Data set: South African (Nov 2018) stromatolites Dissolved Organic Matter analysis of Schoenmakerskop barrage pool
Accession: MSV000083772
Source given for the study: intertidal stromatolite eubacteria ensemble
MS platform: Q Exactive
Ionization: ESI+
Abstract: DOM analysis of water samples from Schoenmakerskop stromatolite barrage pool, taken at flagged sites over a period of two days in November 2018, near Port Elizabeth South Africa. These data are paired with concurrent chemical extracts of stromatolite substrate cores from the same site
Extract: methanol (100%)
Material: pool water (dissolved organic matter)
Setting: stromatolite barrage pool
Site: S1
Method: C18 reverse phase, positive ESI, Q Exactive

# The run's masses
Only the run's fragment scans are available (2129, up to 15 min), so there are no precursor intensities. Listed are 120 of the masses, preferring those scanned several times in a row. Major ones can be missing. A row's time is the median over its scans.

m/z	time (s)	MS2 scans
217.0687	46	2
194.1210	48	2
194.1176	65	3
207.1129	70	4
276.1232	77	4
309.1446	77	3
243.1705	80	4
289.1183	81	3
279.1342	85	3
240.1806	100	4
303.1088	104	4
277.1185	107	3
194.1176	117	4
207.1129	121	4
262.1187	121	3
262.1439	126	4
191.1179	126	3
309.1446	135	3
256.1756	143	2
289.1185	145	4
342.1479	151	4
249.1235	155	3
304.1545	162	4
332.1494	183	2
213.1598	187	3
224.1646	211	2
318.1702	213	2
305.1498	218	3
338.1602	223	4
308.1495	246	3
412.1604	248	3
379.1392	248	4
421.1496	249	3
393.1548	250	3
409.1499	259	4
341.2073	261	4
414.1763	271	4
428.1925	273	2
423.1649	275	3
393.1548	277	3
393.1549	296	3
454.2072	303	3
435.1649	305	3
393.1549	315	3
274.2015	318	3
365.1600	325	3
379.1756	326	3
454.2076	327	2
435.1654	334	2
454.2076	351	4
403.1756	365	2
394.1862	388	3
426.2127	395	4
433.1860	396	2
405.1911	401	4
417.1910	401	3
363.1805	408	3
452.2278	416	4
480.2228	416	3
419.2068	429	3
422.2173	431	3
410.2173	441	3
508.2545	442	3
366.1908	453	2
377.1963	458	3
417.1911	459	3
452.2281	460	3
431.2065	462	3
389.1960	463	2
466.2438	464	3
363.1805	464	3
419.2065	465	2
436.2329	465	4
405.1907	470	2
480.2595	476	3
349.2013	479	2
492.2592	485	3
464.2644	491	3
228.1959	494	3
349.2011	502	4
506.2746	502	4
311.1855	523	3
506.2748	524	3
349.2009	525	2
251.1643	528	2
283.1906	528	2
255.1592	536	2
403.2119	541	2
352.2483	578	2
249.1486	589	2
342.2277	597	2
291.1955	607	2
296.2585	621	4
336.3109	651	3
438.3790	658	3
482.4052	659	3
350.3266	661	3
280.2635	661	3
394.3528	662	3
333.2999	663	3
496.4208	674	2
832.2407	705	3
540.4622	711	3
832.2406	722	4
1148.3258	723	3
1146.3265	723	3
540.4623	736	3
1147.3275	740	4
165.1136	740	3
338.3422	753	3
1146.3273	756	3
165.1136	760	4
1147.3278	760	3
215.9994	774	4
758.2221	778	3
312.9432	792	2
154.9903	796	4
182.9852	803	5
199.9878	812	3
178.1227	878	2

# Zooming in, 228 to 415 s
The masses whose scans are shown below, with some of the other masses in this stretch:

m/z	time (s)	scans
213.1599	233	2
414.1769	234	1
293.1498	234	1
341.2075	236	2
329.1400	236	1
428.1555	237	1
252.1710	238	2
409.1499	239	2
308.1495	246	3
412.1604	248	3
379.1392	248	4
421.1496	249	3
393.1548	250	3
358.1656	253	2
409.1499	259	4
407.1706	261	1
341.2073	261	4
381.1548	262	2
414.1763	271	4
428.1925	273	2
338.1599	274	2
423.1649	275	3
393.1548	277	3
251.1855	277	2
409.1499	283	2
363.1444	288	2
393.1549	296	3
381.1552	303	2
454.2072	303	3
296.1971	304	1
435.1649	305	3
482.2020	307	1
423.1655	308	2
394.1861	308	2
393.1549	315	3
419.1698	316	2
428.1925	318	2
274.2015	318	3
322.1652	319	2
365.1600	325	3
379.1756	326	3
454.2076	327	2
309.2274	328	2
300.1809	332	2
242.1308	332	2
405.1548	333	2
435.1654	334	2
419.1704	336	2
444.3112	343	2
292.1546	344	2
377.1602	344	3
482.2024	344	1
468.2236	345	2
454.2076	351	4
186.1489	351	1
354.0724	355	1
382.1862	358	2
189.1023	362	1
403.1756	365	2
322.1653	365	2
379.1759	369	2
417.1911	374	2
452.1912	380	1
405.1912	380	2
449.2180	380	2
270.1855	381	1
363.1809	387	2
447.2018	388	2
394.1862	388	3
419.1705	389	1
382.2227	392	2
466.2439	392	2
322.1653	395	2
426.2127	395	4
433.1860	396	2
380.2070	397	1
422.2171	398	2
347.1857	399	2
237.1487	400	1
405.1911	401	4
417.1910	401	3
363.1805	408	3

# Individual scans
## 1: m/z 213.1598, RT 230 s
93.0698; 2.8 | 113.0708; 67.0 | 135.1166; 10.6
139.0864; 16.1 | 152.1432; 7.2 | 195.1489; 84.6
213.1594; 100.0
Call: The ion is C11H21N2O2+.

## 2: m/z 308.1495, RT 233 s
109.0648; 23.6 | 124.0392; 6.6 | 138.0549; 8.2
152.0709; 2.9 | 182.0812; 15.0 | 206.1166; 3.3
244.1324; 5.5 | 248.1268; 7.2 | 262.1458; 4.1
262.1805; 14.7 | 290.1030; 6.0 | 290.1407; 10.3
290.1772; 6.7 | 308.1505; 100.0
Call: Losses from the precursor: CH2O2 + H2O to 244.1324. Likely formula C16H21NO5 ([M+H]+, ion C16H22NO5+).

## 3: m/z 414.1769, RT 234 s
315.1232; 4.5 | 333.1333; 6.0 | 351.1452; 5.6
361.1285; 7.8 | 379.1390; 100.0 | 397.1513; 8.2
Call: Likely formula C19H24O9 ([M+NH4]+, ion C19H28NO9+).

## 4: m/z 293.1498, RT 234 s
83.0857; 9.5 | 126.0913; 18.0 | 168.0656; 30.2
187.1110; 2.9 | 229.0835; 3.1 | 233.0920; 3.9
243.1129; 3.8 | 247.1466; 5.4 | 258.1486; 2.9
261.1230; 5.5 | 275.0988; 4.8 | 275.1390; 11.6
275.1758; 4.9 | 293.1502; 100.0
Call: The ion is C15H21N2O4+.

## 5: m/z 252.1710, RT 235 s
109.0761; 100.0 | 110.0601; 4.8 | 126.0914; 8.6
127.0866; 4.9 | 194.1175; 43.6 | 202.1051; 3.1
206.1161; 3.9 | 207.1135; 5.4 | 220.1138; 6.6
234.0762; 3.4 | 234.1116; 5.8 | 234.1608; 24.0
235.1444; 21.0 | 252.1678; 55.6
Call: Losses from the precursor: NH3 to 235.1444, H2O to 234.1608. By mass alone: 126.0914 C7H12NO+, 109.0761 C6H9N2+. Candidate ion formulas, none certain: C13H22N3O2+, score 0.94. If right, neutral C13H21N3O2, [M+H]+.

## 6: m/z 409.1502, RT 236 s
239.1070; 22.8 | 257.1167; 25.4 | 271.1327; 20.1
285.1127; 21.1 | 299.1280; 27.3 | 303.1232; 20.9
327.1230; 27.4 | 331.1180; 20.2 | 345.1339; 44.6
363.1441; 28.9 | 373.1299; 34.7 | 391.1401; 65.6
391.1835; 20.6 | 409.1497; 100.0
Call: Losses from the precursor: H2O to 391.1401, 2 H2O to 373.1299, CH2O2 to 363.1441, CH2O2 + H2O to 345.1339. The ion is C20H25O9+.

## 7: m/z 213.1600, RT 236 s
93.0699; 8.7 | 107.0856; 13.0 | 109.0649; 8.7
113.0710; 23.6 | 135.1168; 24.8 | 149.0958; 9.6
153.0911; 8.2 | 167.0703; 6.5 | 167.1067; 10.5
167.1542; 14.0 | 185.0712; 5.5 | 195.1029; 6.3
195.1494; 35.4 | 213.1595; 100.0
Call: Losses from the precursor: H2O to 195.1494, CH2O2 to 167.1542. Likely formula C11H20N2O2 ([M+H]+, ion C11H21N2O2+).
Ranked candidates for C11H20N2O2 [M+H]+: 4-methyl-5-(6-oxoheptyl)imidazolidin-2-one, CC(=O)CCCCCC1NC(=O)NC1C, p=0.12; none of these, p=0.88

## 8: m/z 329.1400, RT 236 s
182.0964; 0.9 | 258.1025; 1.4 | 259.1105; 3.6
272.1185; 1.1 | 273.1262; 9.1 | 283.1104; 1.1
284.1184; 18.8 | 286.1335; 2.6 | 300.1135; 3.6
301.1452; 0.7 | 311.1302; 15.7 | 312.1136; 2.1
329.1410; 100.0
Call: Likely formula C20H16N4O ([M+H]+, ion C20H17N4O+).
Ranked candidates for C20H16N4O [M+H]+: O=C1NCCCc2[nH]c3c(ccc4cnc(-c5cccnc5)cc43)c21, p=0.06; O=C1NCCc2c(-c3[nH]c4cccc5c4c3CN5)[nH]c3cccc1c23 (in silico), p=0.05; Cn1ncc2c1CCc1c-2c2c(c3c1[nH]c1ccccc13)CNC2=O, p=0.04; none of these, p=0.85

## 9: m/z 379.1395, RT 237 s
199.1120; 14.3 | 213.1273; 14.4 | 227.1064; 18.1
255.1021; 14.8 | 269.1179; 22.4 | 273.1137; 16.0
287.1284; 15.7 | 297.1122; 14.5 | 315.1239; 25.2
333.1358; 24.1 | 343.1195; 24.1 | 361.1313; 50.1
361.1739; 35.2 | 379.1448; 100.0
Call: Losses from the precursor: CH2O2 + H2O to 315.1239. The ion is C19H23O8+.

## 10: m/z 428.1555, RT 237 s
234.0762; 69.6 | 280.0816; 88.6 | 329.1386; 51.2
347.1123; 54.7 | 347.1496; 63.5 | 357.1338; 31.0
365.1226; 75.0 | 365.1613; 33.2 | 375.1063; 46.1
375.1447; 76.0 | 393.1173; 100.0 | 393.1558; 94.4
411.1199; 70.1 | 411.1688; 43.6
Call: Losses from the precursor: H2O + NH3 to 393.1173. Tentative composition C19H26NO10+.

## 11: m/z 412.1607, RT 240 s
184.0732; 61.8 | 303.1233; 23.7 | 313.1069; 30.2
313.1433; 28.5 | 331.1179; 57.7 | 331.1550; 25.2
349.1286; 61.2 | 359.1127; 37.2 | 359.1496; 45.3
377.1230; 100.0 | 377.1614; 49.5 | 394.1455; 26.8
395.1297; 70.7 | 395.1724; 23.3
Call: Losses from the precursor: H2O + NH3 to 377.1230.

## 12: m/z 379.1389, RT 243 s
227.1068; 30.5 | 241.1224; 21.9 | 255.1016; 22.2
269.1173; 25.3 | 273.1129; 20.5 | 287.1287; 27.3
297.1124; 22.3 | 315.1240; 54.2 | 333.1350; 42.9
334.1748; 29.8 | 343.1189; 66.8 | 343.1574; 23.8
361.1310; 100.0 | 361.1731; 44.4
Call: The ion is C19H23O8+.

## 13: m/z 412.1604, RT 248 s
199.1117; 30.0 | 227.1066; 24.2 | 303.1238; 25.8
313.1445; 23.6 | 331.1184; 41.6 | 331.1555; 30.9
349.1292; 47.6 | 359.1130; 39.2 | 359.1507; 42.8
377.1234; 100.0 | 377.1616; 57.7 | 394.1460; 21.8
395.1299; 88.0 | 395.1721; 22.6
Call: Losses from the precursor: H2O + NH3 to 377.1234. Likely formula C19H22O9 ([M+NH4]+, ion C19H26NO9+).

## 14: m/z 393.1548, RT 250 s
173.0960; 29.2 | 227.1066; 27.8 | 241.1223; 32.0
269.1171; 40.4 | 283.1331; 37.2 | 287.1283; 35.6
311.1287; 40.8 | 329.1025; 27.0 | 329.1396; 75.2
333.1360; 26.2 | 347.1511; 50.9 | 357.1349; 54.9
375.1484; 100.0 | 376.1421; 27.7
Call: Losses from the precursor: CH2O2 + H2O to 329.1396.

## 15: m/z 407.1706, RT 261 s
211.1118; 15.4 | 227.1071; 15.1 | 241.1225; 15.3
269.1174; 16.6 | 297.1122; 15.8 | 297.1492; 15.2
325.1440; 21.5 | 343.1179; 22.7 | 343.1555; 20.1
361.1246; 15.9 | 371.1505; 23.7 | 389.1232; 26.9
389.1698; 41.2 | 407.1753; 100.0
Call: Losses from the precursor: C6H12O6 to 227.1071.

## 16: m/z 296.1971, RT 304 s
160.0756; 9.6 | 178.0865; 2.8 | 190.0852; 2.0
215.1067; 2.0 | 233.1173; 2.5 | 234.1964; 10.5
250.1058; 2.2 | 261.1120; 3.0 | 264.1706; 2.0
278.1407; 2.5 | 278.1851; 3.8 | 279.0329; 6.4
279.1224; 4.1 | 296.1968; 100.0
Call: Losses from the precursor: CH4O to 264.1706.

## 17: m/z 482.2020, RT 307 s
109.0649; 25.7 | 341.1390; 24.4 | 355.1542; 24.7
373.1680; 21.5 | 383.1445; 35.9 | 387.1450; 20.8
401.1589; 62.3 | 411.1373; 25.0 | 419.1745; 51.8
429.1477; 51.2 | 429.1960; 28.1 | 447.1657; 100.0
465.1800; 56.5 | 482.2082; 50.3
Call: By mass alone: 109.0649 C7H9O+.

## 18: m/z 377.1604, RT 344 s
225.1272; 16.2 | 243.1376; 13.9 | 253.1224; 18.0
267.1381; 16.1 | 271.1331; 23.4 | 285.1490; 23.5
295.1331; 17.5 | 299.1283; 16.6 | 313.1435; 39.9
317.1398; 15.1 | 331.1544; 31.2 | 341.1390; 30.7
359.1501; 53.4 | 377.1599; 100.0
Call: Losses from the precursor: H2O to 359.1501, 2 H2O to 341.1390, CH2O2 to 331.1544, CH2O2 + H2O to 313.1435. The ion is C20H25O7+.

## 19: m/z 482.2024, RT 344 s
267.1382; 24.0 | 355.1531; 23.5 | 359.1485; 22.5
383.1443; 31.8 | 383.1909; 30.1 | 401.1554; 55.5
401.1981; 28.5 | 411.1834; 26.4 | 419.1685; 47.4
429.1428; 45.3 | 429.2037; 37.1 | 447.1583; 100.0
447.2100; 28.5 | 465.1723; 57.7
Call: Likely formula C23H28O10 ([M+NH4]+, ion C23H32NO10+).

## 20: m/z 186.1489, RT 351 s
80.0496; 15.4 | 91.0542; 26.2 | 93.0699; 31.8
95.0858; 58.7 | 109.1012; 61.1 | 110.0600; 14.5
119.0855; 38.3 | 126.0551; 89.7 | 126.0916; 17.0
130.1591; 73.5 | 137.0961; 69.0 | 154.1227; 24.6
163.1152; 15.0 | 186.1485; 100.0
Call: Losses from the precursor: CH4O to 154.1227, C3H9NO2 to 95.0858. The ion is C10H20NO2+.
Ranked candidates for C10H19NO2 [M+H]+: methyl 2-[1-(aminomethyl)cyclohexyl]acetate, COC(=O)CC1(CN)CCCCC1, p=0.11; none of these, p=0.89

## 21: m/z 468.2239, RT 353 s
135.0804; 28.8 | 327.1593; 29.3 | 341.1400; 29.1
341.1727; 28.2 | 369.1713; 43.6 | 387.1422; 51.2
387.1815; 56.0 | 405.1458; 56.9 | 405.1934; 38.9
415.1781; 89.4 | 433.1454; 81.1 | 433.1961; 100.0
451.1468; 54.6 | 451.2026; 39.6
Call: Likely formula C23H30O9 ([M+NH4]+, ion C23H34NO9+).

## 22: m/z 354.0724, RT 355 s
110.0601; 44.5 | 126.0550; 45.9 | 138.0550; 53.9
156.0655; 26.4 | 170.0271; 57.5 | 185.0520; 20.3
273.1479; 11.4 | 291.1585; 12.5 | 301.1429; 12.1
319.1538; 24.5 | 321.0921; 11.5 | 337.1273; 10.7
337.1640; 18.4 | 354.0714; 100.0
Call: [M+H]+ of C15H13F2N3O3S; probably 4'-O-Demethyl pantoprazole sulfide, COc1c(CSc2nc3ccc(OC(F)F)cc3[nH]2)[nH]ccc1=O or a near isomer.
Ranked candidates for C15H13F2N3O3S [M+H]+: 4'-O-Demethyl pantoprazole sulfide, COc1c(CSc2nc3ccc(OC(F)F)cc3[nH]2)[nH]ccc1=O, p=0.18; none of these, p=0.82

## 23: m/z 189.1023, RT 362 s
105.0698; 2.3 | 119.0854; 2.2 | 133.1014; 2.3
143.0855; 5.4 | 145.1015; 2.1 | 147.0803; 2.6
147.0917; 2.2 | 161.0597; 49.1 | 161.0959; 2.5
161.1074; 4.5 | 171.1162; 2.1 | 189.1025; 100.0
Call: Tentative composition C11H13N2O+.

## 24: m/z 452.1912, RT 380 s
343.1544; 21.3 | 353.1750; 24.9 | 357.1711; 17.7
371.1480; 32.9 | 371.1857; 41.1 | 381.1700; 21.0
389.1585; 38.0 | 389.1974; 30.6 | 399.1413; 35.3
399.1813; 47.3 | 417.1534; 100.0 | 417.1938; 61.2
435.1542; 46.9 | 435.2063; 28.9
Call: Losses from the precursor: H2O + NH3 to 417.1534.

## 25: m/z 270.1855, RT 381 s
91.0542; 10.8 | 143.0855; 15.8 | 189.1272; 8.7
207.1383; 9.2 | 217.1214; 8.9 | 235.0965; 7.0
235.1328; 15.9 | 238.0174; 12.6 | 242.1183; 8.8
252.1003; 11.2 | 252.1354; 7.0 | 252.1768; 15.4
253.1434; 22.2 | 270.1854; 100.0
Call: Tentative composition C18H24NO+.

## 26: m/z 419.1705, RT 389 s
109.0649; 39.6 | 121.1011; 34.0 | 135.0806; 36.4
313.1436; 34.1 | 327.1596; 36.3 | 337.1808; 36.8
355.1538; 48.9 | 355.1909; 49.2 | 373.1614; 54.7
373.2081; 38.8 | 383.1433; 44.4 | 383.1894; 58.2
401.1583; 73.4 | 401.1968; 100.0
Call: Losses from the precursor: CH2O2 + H2O to 355.1538. The ion is C22H27O8+. A better scan would help confirm this.

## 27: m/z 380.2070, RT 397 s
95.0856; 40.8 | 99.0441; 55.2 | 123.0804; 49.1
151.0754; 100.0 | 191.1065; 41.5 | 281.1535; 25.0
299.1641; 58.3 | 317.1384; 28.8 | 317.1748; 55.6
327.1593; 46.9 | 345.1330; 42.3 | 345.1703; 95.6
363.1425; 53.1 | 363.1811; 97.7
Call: The ion is C20H30NO6+.

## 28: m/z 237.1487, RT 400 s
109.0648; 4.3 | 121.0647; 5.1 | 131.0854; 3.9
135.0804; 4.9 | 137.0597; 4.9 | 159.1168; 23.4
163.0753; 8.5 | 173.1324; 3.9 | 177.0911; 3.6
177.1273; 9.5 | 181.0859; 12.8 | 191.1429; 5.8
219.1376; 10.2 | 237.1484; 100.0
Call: Likely formula C14H20O3 ([M+H]+, ion C14H21O3+).

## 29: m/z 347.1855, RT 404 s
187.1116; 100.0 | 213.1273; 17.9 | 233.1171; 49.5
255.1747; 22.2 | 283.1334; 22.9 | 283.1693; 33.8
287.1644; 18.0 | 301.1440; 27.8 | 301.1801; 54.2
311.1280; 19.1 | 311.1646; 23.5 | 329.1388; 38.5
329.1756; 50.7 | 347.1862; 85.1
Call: The ion is C20H27O5+.

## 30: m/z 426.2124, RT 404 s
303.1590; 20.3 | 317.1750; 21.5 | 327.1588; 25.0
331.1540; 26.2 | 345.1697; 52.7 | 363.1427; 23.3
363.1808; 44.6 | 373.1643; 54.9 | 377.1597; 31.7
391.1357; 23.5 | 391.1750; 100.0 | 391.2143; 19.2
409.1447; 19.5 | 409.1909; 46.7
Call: Likely formula C21H28O8 ([M+NH4]+, ion C21H32NO8+).

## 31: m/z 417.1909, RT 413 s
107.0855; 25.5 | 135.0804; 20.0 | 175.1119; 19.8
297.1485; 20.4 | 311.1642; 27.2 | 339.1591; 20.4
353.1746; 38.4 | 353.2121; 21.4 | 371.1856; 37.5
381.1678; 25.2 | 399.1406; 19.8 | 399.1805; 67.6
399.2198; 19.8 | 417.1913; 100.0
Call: The ion is C23H29O7+.

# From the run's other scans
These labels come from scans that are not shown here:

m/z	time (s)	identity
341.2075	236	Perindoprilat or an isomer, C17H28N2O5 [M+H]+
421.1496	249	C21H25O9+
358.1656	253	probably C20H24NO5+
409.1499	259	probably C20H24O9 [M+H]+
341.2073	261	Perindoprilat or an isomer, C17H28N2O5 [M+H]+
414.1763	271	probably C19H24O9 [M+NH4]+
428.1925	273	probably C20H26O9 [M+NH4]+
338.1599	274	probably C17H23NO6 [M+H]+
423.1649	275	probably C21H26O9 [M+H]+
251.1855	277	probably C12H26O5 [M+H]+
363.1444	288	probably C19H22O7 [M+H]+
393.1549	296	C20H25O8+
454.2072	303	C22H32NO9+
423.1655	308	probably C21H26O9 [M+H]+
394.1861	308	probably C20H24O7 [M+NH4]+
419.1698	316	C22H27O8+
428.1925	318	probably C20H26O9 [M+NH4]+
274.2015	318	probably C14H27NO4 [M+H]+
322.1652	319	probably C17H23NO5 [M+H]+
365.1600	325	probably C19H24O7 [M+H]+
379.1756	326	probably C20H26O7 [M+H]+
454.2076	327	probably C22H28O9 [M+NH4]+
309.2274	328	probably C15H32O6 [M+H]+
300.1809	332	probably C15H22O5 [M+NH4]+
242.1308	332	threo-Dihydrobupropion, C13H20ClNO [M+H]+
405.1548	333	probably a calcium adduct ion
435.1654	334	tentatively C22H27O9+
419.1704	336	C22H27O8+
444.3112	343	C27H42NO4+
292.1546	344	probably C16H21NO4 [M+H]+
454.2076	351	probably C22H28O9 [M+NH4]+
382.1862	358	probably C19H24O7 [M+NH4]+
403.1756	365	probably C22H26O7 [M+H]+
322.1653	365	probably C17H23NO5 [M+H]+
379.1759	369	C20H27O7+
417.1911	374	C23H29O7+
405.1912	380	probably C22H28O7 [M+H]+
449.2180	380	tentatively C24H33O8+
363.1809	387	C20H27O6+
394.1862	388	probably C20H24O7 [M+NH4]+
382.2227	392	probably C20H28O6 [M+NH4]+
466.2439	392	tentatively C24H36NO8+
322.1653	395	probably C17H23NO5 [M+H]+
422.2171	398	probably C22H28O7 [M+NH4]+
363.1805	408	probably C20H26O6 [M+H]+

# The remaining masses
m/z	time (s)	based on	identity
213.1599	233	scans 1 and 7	probably C11H20N2O2 [M+H]+
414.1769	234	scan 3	probably C19H24O9 [M+NH4]+
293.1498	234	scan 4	C15H21N2O4+
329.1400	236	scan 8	probably C20H16N4O [M+H]+
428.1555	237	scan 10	tentatively C19H26NO10+
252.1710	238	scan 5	unassigned
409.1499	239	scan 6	C20H25O9+
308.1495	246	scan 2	probably C16H21NO5 [M+H]+
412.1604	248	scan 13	probably C19H22O9 [M+NH4]+
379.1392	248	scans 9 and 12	C19H23O8+
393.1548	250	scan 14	unassigned
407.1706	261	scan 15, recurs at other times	unassigned (perhaps background, or a peak's tail)
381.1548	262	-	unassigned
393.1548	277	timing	probably [M+H-H2O]+ of the molecule that gives 428.1925 (C20H26O9)
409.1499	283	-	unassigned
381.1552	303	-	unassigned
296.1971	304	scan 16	unassigned
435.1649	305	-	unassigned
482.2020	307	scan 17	unassigned
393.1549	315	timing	probably [M+H-H2O]+ of the molecule that gives 428.1925 (C20H26O9)
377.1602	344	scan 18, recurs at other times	C20H25O7+ (perhaps background, or a peak's tail)
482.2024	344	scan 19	probably C23H28O10 [M+NH4]+
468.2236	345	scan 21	probably C23H30O9 [M+NH4]+
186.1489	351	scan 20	C10H20NO2+
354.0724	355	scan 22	likely 4'-O-Demethyl pantoprazole sulfide or an isomer, C15H13F2N3O3S [M+H]+
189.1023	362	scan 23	tentatively C11H13N2O+
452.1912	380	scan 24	unassigned
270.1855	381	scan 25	tentatively C18H24NO+
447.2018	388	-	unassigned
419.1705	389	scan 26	probably C22H27O8+
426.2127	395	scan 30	probably C21H28O8 [M+NH4]+
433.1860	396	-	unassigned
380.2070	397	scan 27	C20H30NO6+
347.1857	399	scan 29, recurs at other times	C20H27O5+ (perhaps background, or a peak's tail)
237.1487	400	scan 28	probably C14H20O3 [M+H]+
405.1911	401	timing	probably [M+H]+ of the molecule that gives 422.2171 (C22H28O7)
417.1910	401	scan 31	C23H29O7+

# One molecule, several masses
- At 273 s, 2 masses probably come from one molecule, C20H26O9: 428.1925 [M+NH4]+ and 393.1548 [M+H-H2O]+.
- At 318 s, 2 masses probably come from one molecule, C20H26O9: 428.1925 [M+NH4]+ and 393.1549 [M+H-H2O]+.
- At 398 s, 2 masses probably come from one molecule, C22H28O7: 422.2171 [M+NH4]+ and 405.1911 [M+H]+.